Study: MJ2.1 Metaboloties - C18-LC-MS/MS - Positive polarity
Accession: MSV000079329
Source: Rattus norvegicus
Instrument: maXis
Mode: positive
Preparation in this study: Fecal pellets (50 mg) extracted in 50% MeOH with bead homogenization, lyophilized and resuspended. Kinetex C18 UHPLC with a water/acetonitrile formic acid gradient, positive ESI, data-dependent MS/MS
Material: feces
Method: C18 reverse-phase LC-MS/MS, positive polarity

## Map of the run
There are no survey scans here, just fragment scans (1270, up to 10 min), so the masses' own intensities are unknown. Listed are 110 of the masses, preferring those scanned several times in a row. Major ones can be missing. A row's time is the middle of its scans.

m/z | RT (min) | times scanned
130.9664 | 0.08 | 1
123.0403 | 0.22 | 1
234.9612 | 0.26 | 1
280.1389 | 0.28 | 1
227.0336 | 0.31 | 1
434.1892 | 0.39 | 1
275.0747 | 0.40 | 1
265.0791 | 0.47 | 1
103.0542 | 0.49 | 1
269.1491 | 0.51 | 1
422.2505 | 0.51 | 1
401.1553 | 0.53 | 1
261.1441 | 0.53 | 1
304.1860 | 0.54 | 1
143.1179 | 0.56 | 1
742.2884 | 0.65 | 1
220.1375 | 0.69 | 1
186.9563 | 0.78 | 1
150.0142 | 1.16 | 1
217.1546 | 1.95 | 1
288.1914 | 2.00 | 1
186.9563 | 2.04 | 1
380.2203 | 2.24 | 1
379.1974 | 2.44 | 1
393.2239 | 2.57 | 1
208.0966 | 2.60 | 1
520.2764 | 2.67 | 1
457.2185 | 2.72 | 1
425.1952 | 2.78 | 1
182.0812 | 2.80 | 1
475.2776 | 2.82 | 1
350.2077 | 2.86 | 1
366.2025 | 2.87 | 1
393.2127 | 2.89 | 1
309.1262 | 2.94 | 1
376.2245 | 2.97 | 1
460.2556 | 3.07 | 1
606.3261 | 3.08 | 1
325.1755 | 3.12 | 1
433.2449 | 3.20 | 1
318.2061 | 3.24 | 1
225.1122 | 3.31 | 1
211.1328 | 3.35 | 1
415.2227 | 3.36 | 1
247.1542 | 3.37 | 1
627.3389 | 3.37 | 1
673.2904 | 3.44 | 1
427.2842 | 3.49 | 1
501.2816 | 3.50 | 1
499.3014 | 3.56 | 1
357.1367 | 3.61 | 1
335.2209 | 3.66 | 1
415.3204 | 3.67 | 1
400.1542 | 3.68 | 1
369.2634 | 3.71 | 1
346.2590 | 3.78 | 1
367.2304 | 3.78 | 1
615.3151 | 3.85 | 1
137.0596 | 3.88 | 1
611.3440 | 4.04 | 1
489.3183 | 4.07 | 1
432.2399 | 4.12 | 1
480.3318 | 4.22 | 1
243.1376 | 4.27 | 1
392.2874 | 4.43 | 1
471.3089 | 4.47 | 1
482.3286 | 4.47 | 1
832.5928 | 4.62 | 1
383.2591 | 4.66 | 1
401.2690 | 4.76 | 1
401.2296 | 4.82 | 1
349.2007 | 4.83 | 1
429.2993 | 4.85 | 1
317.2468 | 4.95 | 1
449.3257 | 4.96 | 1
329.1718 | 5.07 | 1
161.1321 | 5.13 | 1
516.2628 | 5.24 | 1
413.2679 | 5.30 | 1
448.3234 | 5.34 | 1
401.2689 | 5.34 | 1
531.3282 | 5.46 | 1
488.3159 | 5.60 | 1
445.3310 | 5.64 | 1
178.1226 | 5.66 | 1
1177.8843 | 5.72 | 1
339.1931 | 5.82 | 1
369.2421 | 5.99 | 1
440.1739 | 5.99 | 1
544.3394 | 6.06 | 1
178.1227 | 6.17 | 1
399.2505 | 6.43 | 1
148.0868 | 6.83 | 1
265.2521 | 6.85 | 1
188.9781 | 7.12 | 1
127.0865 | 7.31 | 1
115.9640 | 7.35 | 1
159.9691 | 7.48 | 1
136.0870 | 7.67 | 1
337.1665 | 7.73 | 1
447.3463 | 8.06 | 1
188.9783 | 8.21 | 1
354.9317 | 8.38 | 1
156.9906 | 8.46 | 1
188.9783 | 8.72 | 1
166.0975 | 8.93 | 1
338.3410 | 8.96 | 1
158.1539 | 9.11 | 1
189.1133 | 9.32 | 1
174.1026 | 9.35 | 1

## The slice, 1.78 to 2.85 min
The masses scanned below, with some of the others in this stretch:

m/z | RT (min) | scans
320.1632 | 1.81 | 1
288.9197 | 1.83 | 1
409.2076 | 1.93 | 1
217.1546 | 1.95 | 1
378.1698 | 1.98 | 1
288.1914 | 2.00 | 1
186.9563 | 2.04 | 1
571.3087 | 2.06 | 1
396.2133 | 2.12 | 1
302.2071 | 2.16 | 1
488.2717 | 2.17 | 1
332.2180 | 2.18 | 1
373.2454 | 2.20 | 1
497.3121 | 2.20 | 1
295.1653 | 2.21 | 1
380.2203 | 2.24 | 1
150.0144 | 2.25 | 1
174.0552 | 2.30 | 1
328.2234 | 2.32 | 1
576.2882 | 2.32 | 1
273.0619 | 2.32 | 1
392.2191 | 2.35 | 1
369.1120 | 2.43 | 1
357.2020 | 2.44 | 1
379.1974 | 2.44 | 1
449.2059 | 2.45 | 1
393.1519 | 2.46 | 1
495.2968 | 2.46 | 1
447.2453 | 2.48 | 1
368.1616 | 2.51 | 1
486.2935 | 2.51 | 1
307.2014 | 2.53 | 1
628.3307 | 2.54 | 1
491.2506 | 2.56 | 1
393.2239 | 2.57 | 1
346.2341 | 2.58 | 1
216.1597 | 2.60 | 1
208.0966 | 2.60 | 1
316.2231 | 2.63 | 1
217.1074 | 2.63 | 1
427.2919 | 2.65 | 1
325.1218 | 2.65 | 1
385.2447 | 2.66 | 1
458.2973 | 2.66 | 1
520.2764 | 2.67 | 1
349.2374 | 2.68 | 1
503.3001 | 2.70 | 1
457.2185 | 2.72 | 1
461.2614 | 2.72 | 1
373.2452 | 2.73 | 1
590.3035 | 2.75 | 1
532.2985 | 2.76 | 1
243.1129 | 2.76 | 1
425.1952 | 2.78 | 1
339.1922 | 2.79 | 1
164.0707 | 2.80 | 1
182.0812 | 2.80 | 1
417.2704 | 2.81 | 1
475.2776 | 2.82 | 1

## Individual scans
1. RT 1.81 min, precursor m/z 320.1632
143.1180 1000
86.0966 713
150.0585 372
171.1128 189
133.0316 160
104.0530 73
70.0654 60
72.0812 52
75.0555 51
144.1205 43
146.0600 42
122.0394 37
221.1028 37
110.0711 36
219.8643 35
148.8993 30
Level 3: related to the [M+H]+ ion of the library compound, CSCCC(NC(=O)C(N)C(C)C)C(=O)O, with +C3H5NO (+71.0371 Da). So [M+H]+ of C13H25N3O4S. Treat the relationship as a lead only.

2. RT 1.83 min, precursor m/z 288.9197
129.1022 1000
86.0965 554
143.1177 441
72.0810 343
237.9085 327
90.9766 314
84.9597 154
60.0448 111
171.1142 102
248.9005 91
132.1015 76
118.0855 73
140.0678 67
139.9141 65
Reads as inorganic or metal-containing ion. This scan alone may not settle the call.

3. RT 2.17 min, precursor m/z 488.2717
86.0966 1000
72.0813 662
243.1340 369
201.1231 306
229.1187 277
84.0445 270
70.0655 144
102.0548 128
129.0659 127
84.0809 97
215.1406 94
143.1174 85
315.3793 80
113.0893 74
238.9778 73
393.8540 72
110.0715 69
C21H38N5O8+; most likely C21H37N5O8 as [M+H]+. No structure assigned.

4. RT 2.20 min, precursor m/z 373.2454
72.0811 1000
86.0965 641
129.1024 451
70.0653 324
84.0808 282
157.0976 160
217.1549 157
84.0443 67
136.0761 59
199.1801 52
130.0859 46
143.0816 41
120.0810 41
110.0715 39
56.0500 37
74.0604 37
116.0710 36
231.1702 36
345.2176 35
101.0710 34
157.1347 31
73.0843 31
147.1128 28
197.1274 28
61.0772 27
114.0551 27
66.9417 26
C17H33N4O5+; most likely C17H32N4O5 as [M+H]+. No structure assigned.

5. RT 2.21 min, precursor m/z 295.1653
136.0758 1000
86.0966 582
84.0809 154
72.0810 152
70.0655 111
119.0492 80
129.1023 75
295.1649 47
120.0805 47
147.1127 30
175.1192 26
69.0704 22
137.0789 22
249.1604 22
[M+H]+ of C15H22N2O4: H-Tyr-Ile-OH, CCC(C)C(NC(=O)C(N)Cc1ccc(O)cc1)C(=O)O, or an isomer much like it.
Structure candidates for C15H22N2O4 [M+H]+, most likely first:
- H-Tyr-Ile-OH, CCC(C)C(NC(=O)C(N)Cc1ccc(O)cc1)C(=O)O 0.08
- H-Tyr-Leu-OH, CC(C)CC(NC(=O)C(N)Cc1ccc(O)cc1)C(=O)O 0.08
- none of these 0.84

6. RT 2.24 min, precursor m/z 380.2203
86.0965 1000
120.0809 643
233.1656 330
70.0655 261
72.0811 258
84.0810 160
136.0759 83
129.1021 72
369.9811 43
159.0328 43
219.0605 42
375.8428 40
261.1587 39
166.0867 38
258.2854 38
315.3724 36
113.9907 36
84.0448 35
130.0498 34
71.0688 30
C19H30N3O5+; most likely C19H29N3O5 as [M+H]+. No structure assigned.
Structure candidates for C19H29N3O5 [M+H]+, most likely first:
- Ile-Phe-Thr, CCC(C)C(N)C(=O)NC(Cc1ccccc1)C(=O)NC(C(=O)O)C(C)O 0.11
- Leu-Phe-Thr, CC(C)CC(N)C(=O)NC(Cc1ccccc1)C(=O)NC(C(=O)O)C(C)O 0.10
- none of these 0.79

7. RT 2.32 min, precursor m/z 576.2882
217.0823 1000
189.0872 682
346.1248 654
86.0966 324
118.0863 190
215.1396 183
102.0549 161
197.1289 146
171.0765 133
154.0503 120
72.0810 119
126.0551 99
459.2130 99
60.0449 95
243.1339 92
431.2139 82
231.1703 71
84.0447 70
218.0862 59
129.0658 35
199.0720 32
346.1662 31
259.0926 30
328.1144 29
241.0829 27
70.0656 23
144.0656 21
C24H42N5O11+; most likely C24H41N5O11 as [M+H]+. No structure assigned. Class: Carboxylic acids and derivatives.

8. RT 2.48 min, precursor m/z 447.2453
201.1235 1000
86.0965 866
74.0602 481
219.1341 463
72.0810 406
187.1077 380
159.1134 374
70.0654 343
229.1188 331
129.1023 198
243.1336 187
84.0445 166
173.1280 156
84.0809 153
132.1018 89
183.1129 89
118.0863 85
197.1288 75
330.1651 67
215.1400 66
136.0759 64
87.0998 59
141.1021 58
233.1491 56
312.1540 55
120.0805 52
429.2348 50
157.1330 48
C19H35N4O8+; most likely C19H34N4O8 as [M+H]+. No structure assigned. Class: Polypeptides.

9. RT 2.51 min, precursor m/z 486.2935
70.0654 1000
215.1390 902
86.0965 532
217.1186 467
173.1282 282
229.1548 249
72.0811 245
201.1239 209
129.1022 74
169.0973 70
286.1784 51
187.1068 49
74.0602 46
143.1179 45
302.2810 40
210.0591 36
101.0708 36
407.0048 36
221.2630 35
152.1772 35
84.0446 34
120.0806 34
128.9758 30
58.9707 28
C22H40N5O7+; most likely C22H39N5O7 as [M+H]+. No structure assigned.

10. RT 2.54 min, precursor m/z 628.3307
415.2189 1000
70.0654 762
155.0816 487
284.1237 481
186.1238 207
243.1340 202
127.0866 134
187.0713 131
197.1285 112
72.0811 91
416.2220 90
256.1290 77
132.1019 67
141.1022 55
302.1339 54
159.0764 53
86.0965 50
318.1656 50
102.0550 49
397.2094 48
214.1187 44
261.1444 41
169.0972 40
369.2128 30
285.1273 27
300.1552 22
C27H46N7O10+; most likely C27H45N7O10 as [M+H]+. No structure assigned.

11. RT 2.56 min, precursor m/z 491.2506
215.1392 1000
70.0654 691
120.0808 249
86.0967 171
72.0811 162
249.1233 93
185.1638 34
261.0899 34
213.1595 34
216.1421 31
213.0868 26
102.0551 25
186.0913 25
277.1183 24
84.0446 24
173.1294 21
Composition C24H35N4O7+; not identified further.

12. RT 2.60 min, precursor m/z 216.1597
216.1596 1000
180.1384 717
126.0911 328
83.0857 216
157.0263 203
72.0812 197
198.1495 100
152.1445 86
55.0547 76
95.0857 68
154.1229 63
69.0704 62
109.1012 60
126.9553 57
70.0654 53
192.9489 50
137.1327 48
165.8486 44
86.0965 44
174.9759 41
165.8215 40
Composition C11H22NO3+; not identified further.

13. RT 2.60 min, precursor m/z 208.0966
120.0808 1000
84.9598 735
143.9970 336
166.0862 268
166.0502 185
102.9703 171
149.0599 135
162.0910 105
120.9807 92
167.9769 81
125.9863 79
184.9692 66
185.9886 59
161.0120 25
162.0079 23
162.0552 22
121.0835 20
N-acetylphenylalanine, CC(=O)NC(Cc1ccccc1)C(=O)O; C11H13NO3, [M+H]+. No standard was run.
Structure candidates for C11H13NO3 [M+H]+, most likely first:
- N-acetylphenylalanine, CC(=O)NC(Cc1ccccc1)C(=O)O 0.92
- none of these 0.08

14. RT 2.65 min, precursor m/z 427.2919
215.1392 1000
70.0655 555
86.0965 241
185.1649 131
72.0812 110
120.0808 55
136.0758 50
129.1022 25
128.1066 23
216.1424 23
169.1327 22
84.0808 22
C21H39N4O5+; most likely C21H38N4O5 as [M+H]+. No structure assigned.
Structure candidates for C21H38N4O5 [M+H]+, most likely first:
- CC(C)CC(NC(=O)C(N)C(C)C)C(=O)N1CCCC1C(=O)NC(C(=O)O)C(C)C 0.15
- CCC(C)C(NC(=O)C(N)C(C)C)C(=O)N1CCCC1C(=O)NC(C(=O)O)C(C)C (in silico) 0.07
- none of these 0.78

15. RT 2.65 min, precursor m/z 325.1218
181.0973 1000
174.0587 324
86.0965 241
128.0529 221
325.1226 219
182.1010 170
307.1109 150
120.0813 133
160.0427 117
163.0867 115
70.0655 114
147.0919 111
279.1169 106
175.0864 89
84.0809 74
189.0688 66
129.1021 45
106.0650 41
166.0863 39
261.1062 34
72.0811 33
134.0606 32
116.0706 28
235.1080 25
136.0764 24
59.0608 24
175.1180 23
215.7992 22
Losses from the precursor: H2O to 307.1109, CH2O2 to 279.1169. C15H21N2O4S+; most likely C15H20N2O4S as [M+H]+. No structure assigned.
Structure candidates for C15H20N2O4S [M+H]+, most likely first:
- CC1(C)SC(CNC(=O)C(O)c2ccccc2)NC1C(=O)O (in silico) 0.20
- none of these 0.80

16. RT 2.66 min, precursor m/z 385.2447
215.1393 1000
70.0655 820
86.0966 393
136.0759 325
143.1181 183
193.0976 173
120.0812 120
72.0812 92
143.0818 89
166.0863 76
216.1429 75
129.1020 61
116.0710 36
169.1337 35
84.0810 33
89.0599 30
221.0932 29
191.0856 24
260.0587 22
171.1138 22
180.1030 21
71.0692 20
C18H33N4O5+; most likely C18H32N4O5 as [M+H]+. No structure assigned.
Structure candidates for C18H32N4O5 [M+H]+, most likely first:
- CCC(C)C(NC(=O)CN)C(=O)N1CCCC1C(=O)NC(C(=O)O)C(C)C (in silico) 0.13
- CC(C)CC(NC(=O)CN)C(=O)N1CCCC1C(=O)NC(C(=O)O)C(C)C (in silico) 0.05
- none of these 0.82

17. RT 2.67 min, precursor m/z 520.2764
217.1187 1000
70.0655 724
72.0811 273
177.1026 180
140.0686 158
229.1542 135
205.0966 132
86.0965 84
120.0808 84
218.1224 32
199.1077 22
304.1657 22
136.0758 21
Tentative composition C25H38N5O7+.
Structure candidates for C25H37N5O7 [M+H]+, most likely first:
- CC(C)C(N)C(=O)NCC(=O)NC(Cc1ccccc1)C(=O)N1CCCC1C(=O)NC(C(=O)O)C(C)O (in silico) 0.08
- CC(C)C(NC(=O)CNC(=O)C(N)Cc1ccccc1)C(=O)N1CCCC1C(=O)NC(C(=O)O)C(C)O (in silico) 0.06
- none of these 0.86

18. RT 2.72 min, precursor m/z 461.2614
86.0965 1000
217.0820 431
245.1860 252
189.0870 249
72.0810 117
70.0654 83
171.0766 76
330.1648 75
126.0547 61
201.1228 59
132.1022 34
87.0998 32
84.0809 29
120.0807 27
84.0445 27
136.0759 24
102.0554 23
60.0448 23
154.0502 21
C20H37N4O8+; most likely C20H36N4O8 as [M+H]+. No structure assigned.

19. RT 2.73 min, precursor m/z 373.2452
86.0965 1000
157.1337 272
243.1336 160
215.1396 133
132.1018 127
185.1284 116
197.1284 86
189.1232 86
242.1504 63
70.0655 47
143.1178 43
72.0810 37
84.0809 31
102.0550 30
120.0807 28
C17H33N4O5+; most likely C17H32N4O5 as [M+H]+. No structure assigned.

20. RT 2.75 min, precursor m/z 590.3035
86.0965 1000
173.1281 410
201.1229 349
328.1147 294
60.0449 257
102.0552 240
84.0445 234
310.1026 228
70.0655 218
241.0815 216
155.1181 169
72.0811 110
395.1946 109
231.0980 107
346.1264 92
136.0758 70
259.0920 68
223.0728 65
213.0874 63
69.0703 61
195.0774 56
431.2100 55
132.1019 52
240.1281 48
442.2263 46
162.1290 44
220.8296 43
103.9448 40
C25H44N5O11+; most likely C25H43N5O11 as [M+H]+. No structure assigned.

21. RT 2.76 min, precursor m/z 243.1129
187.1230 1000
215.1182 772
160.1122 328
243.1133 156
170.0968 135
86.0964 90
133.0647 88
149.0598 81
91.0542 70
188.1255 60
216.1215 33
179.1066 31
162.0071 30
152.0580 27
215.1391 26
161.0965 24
Composition C14H15N2O2+; not identified further.
Structure candidates, most likely first:
- cyclo(6,7-en-Pro-Phe), O=C1NC(Cc2ccccc2)C(=O)N2CCC=C12 as [M+H]+ 0.14
- Penicillatide B, O=C1NC(O)(Cc2ccccc2)C(=O)N2CCCC12 as [M+H-H2O]+ 0.03
- none of these 0.83

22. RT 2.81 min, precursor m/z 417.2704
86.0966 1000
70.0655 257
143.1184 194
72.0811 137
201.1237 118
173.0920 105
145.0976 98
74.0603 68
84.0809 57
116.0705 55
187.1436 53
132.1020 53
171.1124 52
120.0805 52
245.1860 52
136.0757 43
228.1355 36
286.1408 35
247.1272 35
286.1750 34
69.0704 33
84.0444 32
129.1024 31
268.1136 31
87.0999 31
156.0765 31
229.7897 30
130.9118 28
C19H37N4O6+; most likely C19H36N4O6 as [M+H]+. No structure assigned.

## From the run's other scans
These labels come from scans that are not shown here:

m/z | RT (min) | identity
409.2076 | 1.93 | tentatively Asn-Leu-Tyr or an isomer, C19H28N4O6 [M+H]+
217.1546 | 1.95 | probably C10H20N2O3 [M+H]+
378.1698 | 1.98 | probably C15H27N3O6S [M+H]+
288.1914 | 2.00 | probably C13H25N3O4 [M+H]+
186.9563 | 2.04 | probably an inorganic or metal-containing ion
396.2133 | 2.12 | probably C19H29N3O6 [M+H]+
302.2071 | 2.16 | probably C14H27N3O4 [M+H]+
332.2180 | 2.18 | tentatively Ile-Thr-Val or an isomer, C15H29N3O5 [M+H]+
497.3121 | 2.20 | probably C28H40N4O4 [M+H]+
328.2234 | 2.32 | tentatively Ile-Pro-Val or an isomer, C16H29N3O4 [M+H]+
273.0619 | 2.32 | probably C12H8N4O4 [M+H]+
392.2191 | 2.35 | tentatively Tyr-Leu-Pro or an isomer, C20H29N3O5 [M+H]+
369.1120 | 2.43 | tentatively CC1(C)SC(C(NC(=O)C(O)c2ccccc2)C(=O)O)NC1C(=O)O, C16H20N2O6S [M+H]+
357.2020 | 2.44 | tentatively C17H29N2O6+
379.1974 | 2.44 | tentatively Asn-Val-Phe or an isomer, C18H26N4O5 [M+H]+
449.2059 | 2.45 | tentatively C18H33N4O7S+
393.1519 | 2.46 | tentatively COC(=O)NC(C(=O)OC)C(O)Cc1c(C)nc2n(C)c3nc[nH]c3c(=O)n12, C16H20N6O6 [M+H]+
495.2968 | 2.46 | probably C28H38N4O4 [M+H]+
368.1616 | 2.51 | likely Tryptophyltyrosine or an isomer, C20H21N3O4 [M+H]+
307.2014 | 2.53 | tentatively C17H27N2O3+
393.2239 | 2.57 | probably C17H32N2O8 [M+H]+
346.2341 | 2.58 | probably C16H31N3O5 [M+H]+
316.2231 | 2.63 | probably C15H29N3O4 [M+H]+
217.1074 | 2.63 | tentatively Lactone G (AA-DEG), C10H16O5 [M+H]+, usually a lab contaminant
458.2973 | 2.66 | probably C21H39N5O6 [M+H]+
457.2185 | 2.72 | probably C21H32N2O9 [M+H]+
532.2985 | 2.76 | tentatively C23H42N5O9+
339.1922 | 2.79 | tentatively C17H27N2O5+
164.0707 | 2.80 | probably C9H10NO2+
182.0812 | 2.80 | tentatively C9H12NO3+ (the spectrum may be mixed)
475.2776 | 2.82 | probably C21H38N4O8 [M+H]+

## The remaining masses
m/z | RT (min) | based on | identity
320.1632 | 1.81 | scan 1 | probably C13H25N3O4S [M+H]+
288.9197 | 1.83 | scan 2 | probably an inorganic or metal-containing ion
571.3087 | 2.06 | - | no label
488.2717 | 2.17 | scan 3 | probably C21H37N5O8 [M+H]+
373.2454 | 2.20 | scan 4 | probably C17H32N4O5 [M+H]+
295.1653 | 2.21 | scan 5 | H-Tyr-Ile-OH or an isomer, C15H22N2O4 [M+H]+
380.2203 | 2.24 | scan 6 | probably C19H29N3O5 [M+H]+
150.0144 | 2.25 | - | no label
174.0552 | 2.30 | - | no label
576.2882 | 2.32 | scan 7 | probably C24H41N5O11 [M+H]+
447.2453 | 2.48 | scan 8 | probably C19H34N4O8 [M+H]+
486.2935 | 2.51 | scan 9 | probably C22H39N5O7 [M+H]+
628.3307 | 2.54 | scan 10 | probably C27H45N7O10 [M+H]+
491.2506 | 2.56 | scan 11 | C24H35N4O7+
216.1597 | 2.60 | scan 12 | C11H22NO3+
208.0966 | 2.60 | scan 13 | N-acetylphenylalanine, C11H13NO3 [M+H]+
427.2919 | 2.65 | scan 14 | probably C21H38N4O5 [M+H]+
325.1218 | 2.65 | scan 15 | probably C15H20N2O4S [M+H]+
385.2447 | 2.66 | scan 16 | probably C18H32N4O5 [M+H]+
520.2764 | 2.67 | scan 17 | tentatively C25H38N5O7+
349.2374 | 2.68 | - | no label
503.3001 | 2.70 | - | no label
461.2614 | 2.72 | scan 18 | probably C20H36N4O8 [M+H]+
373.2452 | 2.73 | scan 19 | probably C17H32N4O5 [M+H]+
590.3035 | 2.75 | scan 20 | probably C25H43N5O11 [M+H]+
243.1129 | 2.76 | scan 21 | C14H15N2O2+
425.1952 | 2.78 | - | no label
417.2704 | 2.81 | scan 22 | probably C19H36N4O6 [M+H]+